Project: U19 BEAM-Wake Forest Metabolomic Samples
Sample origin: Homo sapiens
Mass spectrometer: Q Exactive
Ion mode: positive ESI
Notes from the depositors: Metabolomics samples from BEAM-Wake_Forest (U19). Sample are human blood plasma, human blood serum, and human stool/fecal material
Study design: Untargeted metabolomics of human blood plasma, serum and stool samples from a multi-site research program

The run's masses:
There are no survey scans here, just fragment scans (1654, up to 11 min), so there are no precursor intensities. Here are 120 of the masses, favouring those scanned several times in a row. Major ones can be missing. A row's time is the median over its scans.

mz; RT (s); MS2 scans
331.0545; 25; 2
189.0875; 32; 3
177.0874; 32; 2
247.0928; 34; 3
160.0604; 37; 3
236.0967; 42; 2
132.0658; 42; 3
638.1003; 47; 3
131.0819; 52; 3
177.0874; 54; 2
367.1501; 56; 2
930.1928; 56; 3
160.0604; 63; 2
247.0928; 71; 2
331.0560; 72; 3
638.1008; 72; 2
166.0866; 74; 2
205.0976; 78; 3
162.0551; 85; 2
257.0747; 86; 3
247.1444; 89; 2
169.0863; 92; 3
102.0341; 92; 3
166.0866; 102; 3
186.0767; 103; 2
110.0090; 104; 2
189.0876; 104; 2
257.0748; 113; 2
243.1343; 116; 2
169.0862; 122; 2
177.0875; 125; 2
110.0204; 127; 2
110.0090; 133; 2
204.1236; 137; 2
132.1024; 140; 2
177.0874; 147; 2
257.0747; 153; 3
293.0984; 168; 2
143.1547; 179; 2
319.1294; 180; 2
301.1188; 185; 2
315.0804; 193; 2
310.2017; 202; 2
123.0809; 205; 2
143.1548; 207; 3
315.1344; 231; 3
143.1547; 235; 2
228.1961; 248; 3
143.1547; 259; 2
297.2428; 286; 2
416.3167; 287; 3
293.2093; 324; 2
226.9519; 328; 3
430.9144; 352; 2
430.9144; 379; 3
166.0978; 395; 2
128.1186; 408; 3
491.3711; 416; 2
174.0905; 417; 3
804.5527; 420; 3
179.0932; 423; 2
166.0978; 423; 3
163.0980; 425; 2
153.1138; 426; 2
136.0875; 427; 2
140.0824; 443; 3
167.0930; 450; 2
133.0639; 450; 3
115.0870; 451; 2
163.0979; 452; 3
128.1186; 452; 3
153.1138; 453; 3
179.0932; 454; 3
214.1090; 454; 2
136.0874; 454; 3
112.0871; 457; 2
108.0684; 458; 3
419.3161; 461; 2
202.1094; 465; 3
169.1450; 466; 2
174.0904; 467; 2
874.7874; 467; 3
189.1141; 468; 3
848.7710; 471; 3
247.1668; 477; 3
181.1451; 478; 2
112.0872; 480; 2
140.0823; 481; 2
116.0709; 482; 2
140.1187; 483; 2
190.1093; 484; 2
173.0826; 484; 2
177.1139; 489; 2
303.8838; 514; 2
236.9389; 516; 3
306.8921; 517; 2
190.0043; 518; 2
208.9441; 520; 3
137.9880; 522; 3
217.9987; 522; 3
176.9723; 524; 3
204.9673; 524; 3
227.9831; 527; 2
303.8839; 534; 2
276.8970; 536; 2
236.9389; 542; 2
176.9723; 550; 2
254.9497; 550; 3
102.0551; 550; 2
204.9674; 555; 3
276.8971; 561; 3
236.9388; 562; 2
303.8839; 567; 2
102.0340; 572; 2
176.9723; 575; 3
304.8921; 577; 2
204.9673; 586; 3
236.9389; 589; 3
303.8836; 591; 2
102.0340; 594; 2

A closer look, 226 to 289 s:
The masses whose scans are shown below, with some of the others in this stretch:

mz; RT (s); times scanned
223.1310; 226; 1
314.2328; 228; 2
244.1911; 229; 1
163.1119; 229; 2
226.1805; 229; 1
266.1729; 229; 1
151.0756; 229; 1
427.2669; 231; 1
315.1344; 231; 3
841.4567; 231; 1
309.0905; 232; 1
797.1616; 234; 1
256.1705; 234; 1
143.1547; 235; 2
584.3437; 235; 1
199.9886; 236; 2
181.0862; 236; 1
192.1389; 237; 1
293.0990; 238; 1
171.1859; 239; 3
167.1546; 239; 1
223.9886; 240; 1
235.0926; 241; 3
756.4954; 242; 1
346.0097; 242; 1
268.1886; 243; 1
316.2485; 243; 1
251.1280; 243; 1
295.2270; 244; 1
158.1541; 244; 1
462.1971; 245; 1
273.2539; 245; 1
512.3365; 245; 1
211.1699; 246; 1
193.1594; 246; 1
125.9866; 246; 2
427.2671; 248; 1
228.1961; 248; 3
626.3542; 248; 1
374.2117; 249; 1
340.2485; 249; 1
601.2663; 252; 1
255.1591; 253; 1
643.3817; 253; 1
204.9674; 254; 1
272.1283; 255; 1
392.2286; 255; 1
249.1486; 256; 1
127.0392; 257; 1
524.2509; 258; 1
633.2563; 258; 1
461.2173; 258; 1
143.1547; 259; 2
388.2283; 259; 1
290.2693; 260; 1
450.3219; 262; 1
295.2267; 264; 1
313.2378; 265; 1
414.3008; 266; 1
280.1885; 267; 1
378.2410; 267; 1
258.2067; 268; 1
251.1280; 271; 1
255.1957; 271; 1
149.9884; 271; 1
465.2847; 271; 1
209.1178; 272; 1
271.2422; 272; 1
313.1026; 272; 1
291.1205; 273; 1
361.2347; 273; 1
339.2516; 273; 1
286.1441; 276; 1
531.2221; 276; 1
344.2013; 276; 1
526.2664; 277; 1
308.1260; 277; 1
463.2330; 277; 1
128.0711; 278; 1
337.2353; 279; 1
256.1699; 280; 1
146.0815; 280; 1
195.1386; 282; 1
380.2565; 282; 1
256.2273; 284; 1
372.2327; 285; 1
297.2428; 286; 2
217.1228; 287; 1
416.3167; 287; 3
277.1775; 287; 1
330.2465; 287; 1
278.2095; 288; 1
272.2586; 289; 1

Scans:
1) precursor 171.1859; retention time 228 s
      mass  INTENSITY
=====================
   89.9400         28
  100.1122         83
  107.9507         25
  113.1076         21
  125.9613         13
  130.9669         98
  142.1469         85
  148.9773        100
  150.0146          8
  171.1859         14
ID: The ion is C10H23N2+. This scan alone may not settle the call. Some main peaks are unassigned, so the spectrum may be mixed.

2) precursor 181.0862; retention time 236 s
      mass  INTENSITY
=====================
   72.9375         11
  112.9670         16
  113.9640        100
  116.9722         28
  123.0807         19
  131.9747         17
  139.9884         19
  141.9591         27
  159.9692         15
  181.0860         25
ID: Best ion formula, uncertain: C10H13O3+. This scan alone may not settle the call. Some main peaks are unassigned, so the spectrum may be mixed.

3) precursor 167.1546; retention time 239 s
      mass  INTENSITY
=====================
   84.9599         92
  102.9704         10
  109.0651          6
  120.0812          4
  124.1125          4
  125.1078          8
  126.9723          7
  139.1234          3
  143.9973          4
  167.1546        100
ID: Best ion formula, uncertain: C10H19N2+. The call may need more than this one scan.

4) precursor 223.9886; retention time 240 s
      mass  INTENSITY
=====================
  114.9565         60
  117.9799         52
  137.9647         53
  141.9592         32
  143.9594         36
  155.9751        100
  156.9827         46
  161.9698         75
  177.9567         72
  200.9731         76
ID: Reads as inorganic or metal-containing ion.

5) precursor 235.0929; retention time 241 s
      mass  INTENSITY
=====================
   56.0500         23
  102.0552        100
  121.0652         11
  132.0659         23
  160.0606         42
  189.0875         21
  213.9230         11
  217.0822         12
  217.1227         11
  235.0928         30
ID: [M+H]+ of C8H14N2O6; best candidate, uncertain: Ethylenediaminetriacetic acid, O=C(O)CNCCN(CC(=O)O)CC(=O)O.
Assigned peaks: 235.0928 C8H15N2O6+ precursor | 217.0822 C8H13N2O5+ (H2O lost) | 189.0875 C7H13N2O4+ (CH2O2 lost) | 160.0606 C6H10NO4+ (C2H5NO2 lost) | 132.0659 C5H10NO3+ (C3H5NO3 lost) | 102.0552 C4H8NO2+ (C4H7NO4 lost) | 56.0500 C3H6N+ (C5H9NO6 lost)
Possible structures for C8H14N2O6 [M+H]+ (probability): Ethylenediaminetriacetic acid, O=C(O)CNCCN(CC(=O)O)CC(=O)O (68%) | none of these (32%)

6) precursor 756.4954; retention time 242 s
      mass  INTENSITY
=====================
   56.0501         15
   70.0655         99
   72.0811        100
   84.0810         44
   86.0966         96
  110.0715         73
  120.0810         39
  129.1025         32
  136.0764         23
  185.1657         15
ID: Fragments with one fitting formula: 136.0764 C8H10NO+, 129.1025 C6H13N2O+, 120.0810 C8H10N+, 110.0715 C5H8N3+, 86.0966 C5H12N+, 84.0810 C5H10N+, 72.0811 C4H10N+, 70.0655 C4H8N+, 56.0501 C3H6N+. Candidate ion formulas, none certain: C46H66N3O6+ 0.21. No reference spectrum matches.

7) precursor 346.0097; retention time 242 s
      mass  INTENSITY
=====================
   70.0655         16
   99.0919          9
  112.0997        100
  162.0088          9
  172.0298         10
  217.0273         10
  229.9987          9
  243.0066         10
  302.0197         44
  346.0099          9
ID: Probably not a sample metabolite as such: iron adduct ion, FeC10H14N2O8+. This scan alone may not settle the call.

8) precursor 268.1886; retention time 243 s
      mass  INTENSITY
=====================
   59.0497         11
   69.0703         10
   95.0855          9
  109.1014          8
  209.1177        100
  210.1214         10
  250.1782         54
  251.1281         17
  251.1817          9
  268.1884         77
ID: Losses from the precursor: H2O to 250.1782. Fragments with one fitting formula: 69.0703 C5H9+, 59.0497 C3H7O+. No confident formula. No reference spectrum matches.

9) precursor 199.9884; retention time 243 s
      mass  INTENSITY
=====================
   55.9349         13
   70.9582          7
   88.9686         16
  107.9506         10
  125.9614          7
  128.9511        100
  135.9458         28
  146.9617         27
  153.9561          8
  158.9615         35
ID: Reads as inorganic or metal-containing ion.

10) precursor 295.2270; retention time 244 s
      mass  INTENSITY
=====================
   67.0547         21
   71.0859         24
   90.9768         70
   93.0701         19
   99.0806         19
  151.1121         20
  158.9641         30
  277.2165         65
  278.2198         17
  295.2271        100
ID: The ion is C18H31O3+.
Assigned peaks: 295.2271 C18H31O3+ precursor | 277.2165 C18H29O2+ (H2O lost) | 151.1121 C10H15O+ (C8H16O2 lost) | 99.0806 C6H11O+ (C12H20O2 lost) | 93.0701 C7H9+ | 71.0859 C5H11+ | 67.0547 C5H7+

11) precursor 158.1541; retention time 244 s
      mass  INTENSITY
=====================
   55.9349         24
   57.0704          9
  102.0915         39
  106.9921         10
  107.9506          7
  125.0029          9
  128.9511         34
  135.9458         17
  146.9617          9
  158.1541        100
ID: C9H20NO+; most likely C9H19NO as [M+H]+. No structure assigned.

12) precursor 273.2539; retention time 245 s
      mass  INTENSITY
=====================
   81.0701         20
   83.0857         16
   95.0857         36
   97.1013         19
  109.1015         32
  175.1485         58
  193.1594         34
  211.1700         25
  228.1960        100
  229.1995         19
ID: Best ion formula, uncertain: C15H33N2O2+. The call may need more than this one scan.
Assigned peaks: 228.1960 C13H26NO2+ (C2H7N lost) | 109.1015 C8H13+ | 97.1013 C7H13+ (C8H20N2O2 lost) | 95.0857 C7H11+ | 83.0857 C6H11+ (C9H22N2O2 lost) | 81.0701 C6H9+

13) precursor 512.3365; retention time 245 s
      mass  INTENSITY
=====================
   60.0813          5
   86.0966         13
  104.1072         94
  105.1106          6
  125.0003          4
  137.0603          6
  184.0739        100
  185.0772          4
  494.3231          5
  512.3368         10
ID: Tentatively the lipid LPC 16:0;O (C24H50NO8P, [M+H]+).
Assigned peaks: 512.3368 C24H51NO8P+ precursor | 184.0739 C5H15NO4P+ | 137.0603 C8H9O2+ | 104.1072 C5H14NO+ | 86.0966 C5H12N+ | 60.0813 C3H10N+

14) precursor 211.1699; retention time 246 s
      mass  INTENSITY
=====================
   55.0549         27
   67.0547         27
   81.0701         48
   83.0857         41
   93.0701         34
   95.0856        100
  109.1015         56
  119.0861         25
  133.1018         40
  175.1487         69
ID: Probably FA 13:1;O, C13H24O3, as [M+H-H2O]+.
Assigned peaks: 175.1487 C13H19+ (2 H2O lost) | 133.1018 C10H13+ | 109.1015 C8H13+ (C5H10O2 lost) | 95.0856 C7H11+ (C6H12O2 lost) | 93.0701 C7H9+ (C6H14O2 lost) | 83.0857 C6H11+ (C7H12O2 lost) | 81.0701 C6H9+ (C7H14O2 lost) | 67.0547 C5H7+ (C8H16O2 lost) | 55.0549 C4H7+ (C9H16O2 lost)

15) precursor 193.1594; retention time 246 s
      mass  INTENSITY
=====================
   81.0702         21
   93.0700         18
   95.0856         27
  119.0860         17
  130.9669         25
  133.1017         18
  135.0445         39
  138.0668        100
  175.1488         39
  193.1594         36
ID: Comes out with scan 14, and together they fit one molecule, C13H24O3, as [M+H-H2O]+ there and [M+H-2H2O]+ here. That would make the ion C13H21O+.

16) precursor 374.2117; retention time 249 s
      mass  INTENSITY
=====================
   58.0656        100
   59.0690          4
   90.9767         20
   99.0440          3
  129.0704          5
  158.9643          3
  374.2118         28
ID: [M+H]+ of C25H27NO2; best candidate, uncertain: Endoxifen, CCC(=C(c1ccc(O)cc1)c1ccc(OCCNC)cc1)c1ccccc1.
Assigned peaks: 374.2118 C25H28NO2+ precursor | 129.0704 C10H9+ | 58.0656 C3H8N+
Possible structures for C25H27NO2 [M+H]+ (probability): Endoxifen, CCC(=C(c1ccc(O)cc1)c1ccc(OCCNC)cc1)c1ccccc1 (59%) | CCC(=C(c1ccccc1)c1ccc(OCCNC)cc1)c1ccc(O)cc1 (7%) | none of these (34%)

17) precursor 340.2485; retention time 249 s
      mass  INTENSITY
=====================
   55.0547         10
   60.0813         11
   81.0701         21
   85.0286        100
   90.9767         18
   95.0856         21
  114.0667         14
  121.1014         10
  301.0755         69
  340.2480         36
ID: The ion is C19H34NO4+.
Assigned peaks: 340.2480 C19H34NO4+ precursor | 121.1014 C9H13+ | 95.0856 C7H11+ | 85.0286 C4H5O2+ | 81.0701 C6H9+ | 60.0813 C3H10N+ | 55.0547 C4H7+

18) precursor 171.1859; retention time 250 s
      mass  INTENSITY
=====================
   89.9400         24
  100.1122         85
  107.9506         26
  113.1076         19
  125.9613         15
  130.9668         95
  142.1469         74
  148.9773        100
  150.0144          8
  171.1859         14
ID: The ion is C10H23N2+. This scan alone may not settle the call. Some main peaks are unassigned, so the spectrum may be mixed.

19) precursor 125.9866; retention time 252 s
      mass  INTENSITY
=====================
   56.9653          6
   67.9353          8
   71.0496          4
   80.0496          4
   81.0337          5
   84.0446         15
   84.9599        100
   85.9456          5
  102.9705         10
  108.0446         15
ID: Probably not a sample metabolite as such: calcium adduct ion, CaC3H4NO2+.

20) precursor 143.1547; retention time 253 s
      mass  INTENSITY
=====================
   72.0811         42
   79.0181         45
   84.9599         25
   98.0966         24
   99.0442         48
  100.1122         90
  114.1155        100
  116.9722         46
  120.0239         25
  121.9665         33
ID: C8H19N2+; most likely C8H18N2 as [M+H]+. No structure assigned. Some main peaks are unassigned, so the spectrum may be mixed.

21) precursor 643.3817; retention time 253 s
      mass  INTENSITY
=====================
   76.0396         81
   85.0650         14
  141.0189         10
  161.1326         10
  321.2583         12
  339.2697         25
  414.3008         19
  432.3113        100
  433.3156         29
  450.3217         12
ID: Tentatively Glycochenodeoxycholic acid 3-glucuronide, CC(CCC(=O)NCC(=O)O)C1CCC2C3C(O)CC4CC(OC5OC(C(=O)O)C(O)C(O)C5O)CCC4(C)C3CCC12C or a related isomer (C32H51NO11, [M+NH4]+).
Assigned peaks: 450.3217 C26H44NO5+ (C6H11NO6 lost) | 432.3113 C26H42NO4+ | 414.3008 C26H40NO3+ | 339.2697 C24H35O+ | 321.2583 C24H33+ | 161.1326 C12H17+ | 141.0189 C6H5O4+ | 85.0650 C5H9O+ | 76.0396 C2H6NO2+
Possible structures for C32H51NO11 [M+NH4]+ (probability): Glycochenodeoxycholic acid 3-glucuronide, CC(CCC(=O)NCC(=O)O)C1CCC2C3C(O)CC4CC(OC5OC(C(=O)O)C(O)C(O)C5O)CCC4(C)C3CCC12C (33%) | none of these (67%)

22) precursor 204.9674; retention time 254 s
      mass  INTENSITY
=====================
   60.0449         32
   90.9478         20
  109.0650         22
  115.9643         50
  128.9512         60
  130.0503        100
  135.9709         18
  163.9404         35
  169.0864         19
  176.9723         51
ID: Probably not a sample metabolite as such: iron adduct ion, FeC4H7NO5+.

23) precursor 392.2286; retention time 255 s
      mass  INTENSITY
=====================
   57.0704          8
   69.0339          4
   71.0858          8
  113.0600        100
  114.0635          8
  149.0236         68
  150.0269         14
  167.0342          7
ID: Likely C=C(C)C(=O)OCCOCCOCCOCCOCCOC(=O)C(=C)C (C18H30O8, [M+NH4]+).
Assigned peaks: 167.0342 C8H7O4+ | 149.0236 C8H5O3+ | 113.0600 C6H9O2+ (piece *CCOC(=O)C(=C)C) | 71.0858 C5H11+ | 57.0704 C4H9+
Possible structures for C18H30O8 [M+NH4]+ (probability): C=C(C)C(=O)OCCOCCOCCOCCOCCOC(=O)C(=C)C (71%) | none of these (29%)

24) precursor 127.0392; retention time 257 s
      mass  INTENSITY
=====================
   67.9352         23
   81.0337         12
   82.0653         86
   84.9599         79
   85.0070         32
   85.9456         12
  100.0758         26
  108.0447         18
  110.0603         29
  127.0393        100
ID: The ion is C6H7O3+. This ion alone may not settle the call. Some main peaks are unassigned, so the spectrum may be mixed.

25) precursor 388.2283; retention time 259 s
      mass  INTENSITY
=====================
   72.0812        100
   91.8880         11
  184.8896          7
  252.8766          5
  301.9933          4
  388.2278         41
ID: Tentatively Droloxifene, CCC(=C(c1ccc(OCCN(C)C)cc1)c1cccc(O)c1)c1ccccc1 or a related isomer (C26H29NO2, [M+H]+). This scan alone may not settle the call.
Assigned peaks: 388.2278 C26H30NO2+ precursor | 72.0812 C4H10N+
Possible structures for C26H29NO2 [M+H]+ (probability): Droloxifene, CCC(=C(c1ccc(OCCN(C)C)cc1)c1cccc(O)c1)c1ccccc1 (18%) | 4-Hydroxytamoxifen, CCC(=C(c1ccc(O)cc1)c1ccc(OCCN(C)C)cc1)c1ccccc1 (14%) | CCC(=C(c1ccccc1)c1ccc(OCCN(C)C)cc1)c1cccc(O)c1 (10%) | none of these (58%)

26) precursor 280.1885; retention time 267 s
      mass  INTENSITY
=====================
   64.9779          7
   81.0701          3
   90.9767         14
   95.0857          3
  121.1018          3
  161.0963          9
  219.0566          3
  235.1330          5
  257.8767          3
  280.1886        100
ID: The ion is C14H27NNaO3+. This ion alone may not settle the call.

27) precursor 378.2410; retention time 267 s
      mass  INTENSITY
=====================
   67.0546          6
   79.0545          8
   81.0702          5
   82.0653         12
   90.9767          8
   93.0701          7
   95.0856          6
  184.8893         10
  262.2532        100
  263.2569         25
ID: The ion is C18H37NO5P+. Some main peaks are unassigned, so the spectrum may be mixed.

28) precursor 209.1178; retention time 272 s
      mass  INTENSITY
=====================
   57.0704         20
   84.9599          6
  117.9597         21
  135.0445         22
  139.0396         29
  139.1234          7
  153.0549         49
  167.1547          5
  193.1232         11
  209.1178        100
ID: C12H17O3+; most likely C12H16O3 as [M+H]+. No structure assigned.
Assigned peaks: 209.1178 C12H17O3+ precursor | 153.0549 C8H9O3+ (C4H8 lost) | 139.0396 C7H7O3+ (C5H10 lost) | 135.0445 C8H7O2+ (C4H10O lost) | 57.0704 C4H9+ (C8H8O3 lost)

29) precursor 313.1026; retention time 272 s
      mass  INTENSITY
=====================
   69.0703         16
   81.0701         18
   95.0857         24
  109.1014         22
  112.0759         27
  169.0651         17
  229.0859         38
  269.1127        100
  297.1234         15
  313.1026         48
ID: Losses from the precursor: CO2 to 269.1127. Fragments with one fitting formula: 112.0759 C6H10NO+, 109.1014 C8H13+, 95.0857 C7H11+, 81.0701 C6H9+, 69.0703 C5H9+. No confident formula. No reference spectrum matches.

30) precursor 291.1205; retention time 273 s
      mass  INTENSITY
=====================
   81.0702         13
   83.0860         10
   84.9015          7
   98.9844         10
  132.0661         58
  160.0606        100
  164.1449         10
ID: The ion is C14H20NaO5+. This ion alone may not settle the call. Some main peaks are unassigned, so the spectrum may be mixed.

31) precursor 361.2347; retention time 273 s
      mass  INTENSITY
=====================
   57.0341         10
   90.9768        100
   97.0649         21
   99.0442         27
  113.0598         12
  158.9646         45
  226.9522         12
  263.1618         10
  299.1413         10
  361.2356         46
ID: The ion is C20H34NaO4+. This scan alone may not settle the call. Some main peaks are unassigned, so the spectrum may be mixed.

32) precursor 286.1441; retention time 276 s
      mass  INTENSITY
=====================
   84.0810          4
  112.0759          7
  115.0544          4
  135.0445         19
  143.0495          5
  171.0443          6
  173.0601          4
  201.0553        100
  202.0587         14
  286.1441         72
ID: Neutral formula C17H19NO3 ([M+H]+); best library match Piperine, SMILES O=C(C=CC=Cc1ccc2c(c1)OCO2)N1CCCCC1.
Assigned peaks: 286.1441 C17H20NO3+ precursor | 201.0553 C12H9O3+ (piece *C(=O)C=CC=Cc1ccc2c(c1)OCO2) | 173.0601 C11H9O2+ (piece *C=CC=Cc1ccc2c(c1)OCO2) | 171.0443 C11H7O2+ (C6H13NO lost) | 143.0495 C10H7O+ (C7H13NO2 lost) | 135.0445 C8H7O2+ (C9H13NO lost) | 115.0544 C9H7+ (C8H13NO3 lost) | 112.0759 C6H10NO+ (piece *C(=O)N1CCCCC1) | 84.0810 C5H10N+ tetrahydropyridinium (piperidine type)

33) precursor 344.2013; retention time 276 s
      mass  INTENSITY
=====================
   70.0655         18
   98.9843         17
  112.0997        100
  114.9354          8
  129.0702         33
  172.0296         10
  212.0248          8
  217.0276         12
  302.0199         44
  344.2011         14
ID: Fragments with one fitting formula: 129.0702 C10H9+, 70.0655 C4H8N+. No confident formula. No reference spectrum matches.

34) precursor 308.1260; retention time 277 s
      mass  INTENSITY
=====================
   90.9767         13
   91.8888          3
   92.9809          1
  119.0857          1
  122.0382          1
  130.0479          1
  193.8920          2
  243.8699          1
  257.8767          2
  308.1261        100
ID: Elutes with scan 32, and together they fit one molecule, C17H19NO3, as [M+H]+ there and [M+Na]+ here. The ion is then C17H19NNaO3+.

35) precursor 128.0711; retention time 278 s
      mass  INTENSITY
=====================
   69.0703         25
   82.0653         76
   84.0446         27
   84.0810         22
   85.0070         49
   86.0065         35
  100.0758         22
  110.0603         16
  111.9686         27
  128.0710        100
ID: Best ion formula, uncertain: C6H10NO2+.
Assigned peaks: 128.0710 C6H10NO2+ precursor | 110.0603 C6H8NO+ (H2O lost) | 100.0758 C5H10NO+ (CO lost) | 84.0810 C5H10N+ (CO2 lost) | 84.0446 C4H6NO+ (C2H4O lost) | 82.0653 C5H8N+ (CH2O2 lost) | 69.0703 C5H9+ (CHNO2 lost)

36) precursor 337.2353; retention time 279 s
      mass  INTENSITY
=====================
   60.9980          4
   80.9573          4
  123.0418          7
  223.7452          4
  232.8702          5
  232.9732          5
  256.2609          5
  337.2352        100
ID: C18H34NaO4+; most likely C18H34O4 as [M+Na]+. No structure assigned.

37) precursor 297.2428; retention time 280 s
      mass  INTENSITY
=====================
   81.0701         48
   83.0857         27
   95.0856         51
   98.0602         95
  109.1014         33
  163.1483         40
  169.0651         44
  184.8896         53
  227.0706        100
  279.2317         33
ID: The ion is C18H33O3+.

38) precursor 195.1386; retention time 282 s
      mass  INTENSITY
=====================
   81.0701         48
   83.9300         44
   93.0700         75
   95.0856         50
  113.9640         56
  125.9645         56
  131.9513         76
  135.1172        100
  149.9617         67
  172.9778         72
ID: C12H19O2+; most likely C12H18O2 as [M+H]+. No structure assigned. Some main peaks are unassigned, so the spectrum may be mixed.

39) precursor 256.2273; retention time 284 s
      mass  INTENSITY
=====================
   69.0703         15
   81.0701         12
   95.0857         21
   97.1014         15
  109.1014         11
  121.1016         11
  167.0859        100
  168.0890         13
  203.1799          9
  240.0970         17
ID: The ion is C15H30NO2+. This scan alone may not settle the call. Some main peaks are unassigned, so the spectrum may be mixed.

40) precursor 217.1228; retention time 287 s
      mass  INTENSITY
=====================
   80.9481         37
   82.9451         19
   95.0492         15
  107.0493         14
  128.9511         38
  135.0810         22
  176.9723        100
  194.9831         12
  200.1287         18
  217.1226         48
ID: The ion is C14H17O2+. Some main peaks are unassigned, so the spectrum may be mixed.

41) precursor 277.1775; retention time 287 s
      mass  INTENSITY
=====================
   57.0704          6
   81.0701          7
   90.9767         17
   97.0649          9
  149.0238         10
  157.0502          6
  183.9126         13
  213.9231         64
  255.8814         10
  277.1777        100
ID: The ion is C15H26NaO3+. This ion alone may not settle the call.

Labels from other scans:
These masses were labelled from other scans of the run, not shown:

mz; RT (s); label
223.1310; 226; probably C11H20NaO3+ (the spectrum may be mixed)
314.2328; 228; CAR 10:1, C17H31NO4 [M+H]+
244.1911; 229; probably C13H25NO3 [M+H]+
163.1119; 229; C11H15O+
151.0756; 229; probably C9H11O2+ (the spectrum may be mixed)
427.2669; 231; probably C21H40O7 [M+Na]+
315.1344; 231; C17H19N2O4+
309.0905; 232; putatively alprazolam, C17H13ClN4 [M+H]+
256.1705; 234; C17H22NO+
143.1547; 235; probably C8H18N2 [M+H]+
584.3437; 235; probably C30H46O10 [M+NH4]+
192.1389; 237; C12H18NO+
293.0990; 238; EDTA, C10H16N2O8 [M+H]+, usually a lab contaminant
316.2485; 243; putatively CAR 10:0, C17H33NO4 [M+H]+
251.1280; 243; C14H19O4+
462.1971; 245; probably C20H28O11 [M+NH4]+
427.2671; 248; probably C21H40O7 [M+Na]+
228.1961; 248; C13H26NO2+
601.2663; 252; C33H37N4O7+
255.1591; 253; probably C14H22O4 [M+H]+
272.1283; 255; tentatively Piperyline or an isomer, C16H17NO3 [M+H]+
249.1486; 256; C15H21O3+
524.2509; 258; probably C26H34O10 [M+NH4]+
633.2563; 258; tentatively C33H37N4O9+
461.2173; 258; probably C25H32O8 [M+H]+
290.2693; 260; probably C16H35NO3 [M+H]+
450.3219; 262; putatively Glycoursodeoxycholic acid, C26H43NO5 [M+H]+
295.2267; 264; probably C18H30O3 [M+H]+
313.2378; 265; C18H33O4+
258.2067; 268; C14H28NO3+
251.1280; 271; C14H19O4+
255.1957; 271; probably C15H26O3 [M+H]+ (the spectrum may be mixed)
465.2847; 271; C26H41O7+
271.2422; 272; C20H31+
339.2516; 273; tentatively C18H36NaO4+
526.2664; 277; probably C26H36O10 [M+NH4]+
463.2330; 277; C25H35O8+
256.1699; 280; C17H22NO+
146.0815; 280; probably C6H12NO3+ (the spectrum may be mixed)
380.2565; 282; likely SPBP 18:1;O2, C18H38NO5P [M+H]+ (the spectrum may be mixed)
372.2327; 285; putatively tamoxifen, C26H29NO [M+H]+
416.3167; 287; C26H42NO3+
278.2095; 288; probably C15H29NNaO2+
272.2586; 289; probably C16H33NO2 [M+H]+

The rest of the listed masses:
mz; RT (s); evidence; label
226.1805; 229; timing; probably [M+H-H2O]+ of the molecule that gives 244.1911 (C13H25NO3)
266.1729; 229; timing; probably [M+Na]+ of the molecule that gives 244.1911 (C13H25NO3)
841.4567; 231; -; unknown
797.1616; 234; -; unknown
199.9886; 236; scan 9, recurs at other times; probably an inorganic or metal-containing ion (perhaps background, or a peak's tail)
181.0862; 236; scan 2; tentatively C10H13O3+ (the spectrum may be mixed)
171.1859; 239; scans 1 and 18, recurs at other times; probably C10H23N2+ (the spectrum may be mixed) (perhaps background, or a peak's tail)
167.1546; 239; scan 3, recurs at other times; tentatively C10H19N2+ (perhaps background, or a peak's tail)
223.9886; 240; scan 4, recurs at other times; probably an inorganic or metal-containing ion (perhaps background, or a peak's tail)
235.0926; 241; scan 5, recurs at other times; tentatively Ethylenediaminetriacetic acid, C8H14N2O6 [M+H]+ (perhaps background, or a peak's tail)
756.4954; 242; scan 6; unknown
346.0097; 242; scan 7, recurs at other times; probably an iron adduct ion (perhaps background, or a peak's tail)
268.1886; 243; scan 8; unknown
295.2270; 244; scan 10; C18H31O3+
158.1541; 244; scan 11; probably C9H19NO [M+H]+
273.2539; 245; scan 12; tentatively C15H33N2O2+
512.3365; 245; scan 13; tentatively LPC 16:0;O, C24H50NO8P [M+H]+
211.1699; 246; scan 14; likely FA 13:1;O, C13H24O3 [M+H-H2O]+
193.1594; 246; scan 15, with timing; probably [M+H-2H2O]+ of the molecule that gives 211.1699 (likely FA 13:1;O)
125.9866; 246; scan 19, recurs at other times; probably a calcium adduct ion (perhaps background, or a peak's tail)
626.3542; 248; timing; probably [M+H]+ of the molecule that gives 643.3817 (tentatively Glycochenodeoxycholic acid 3-glucuronide or an isomer)
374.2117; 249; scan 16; tentatively Endoxifen, C25H27NO2 [M+H]+
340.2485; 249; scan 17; C19H34NO4+
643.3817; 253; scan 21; tentatively Glycochenodeoxycholic acid 3-glucuronide or an isomer, C32H51NO11 [M+NH4]+
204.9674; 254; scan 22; probably an iron adduct ion
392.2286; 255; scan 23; likely C=C(C)C(=O)OCCOCCOCCOCCOCCOC(=O)C(=C)C, C18H30O8 [M+NH4]+, usually a lab contaminant
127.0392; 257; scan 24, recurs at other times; probably C6H7O3+ (the spectrum may be mixed) (perhaps background, or a peak's tail)
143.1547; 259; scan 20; probably C8H18N2 [M+H]+ (the spectrum may be mixed)
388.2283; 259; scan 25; tentatively Droloxifene or an isomer, C26H29NO2 [M+H]+
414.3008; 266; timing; probably [M+H-2H2O]+ of the molecule that gives 450.3219 (putatively Glycoursodeoxycholic acid)
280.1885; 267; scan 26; probably C14H27NNaO3+
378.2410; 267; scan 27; probably C18H37NO5P+ (the spectrum may be mixed)
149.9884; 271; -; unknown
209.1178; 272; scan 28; probably C12H16O3 [M+H]+
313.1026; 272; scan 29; unknown
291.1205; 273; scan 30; probably C14H20NaO5+ (the spectrum may be mixed)
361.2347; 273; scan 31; probably C20H34NaO4+ (the spectrum may be mixed)
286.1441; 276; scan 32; putatively Piperine, C17H19NO3 [M+H]+
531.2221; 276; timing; probably [M+Na]+ of the molecule that gives 526.2664 (C26H36O10)
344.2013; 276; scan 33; unknown
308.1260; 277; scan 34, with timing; probably [M+Na]+ of the molecule that gives 286.1441 (putatively Piperine)
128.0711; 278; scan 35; tentatively C6H10NO2+
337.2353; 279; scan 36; probably C18H34O4 [M+Na]+
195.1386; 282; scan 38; probably C12H18O2 [M+H]+ (the spectrum may be mixed)
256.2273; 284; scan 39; probably C15H30NO2+ (the spectrum may be mixed)
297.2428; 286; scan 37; probably C18H33O3+
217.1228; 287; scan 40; probably C14H17O2+ (the spectrum may be mixed)
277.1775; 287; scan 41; probably C15H26NaO3+
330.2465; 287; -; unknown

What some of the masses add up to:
- At 229 s, 3 masses probably come from one molecule, C13H25NO3: 244.1911 [M+H]+, 266.1729 [M+Na]+ and 226.1805 [M+H-H2O]+.
- At 246 s, 2 masses probably come from one molecule, likely FA 13:1;O (C13H24O3): 211.1699 [M+H-H2O]+ and 193.1594 [M+H-2H2O]+.
- At 253 s, 2 masses probably come from one molecule, tentatively Glycochenodeoxycholic acid 3-glucuronide or an isomer (C32H51NO11): 643.3817 [M+NH4]+ and 626.3542 [M+H]+.
- At 262 s, 2 masses probably come from one molecule, putatively Glycoursodeoxycholic acid (C26H43NO5): 450.3219 [M+H]+ and 414.3008 [M+H-2H2O]+.
- At 276 s, 2 masses probably come from one molecule, putatively Piperine (C17H19NO3): 286.1441 [M+H]+ and 308.1260 [M+Na]+.
- At 277 s, 2 masses probably come from one molecule, C26H36O10: 526.2664 [M+NH4]+ and 531.2221 [M+Na]+.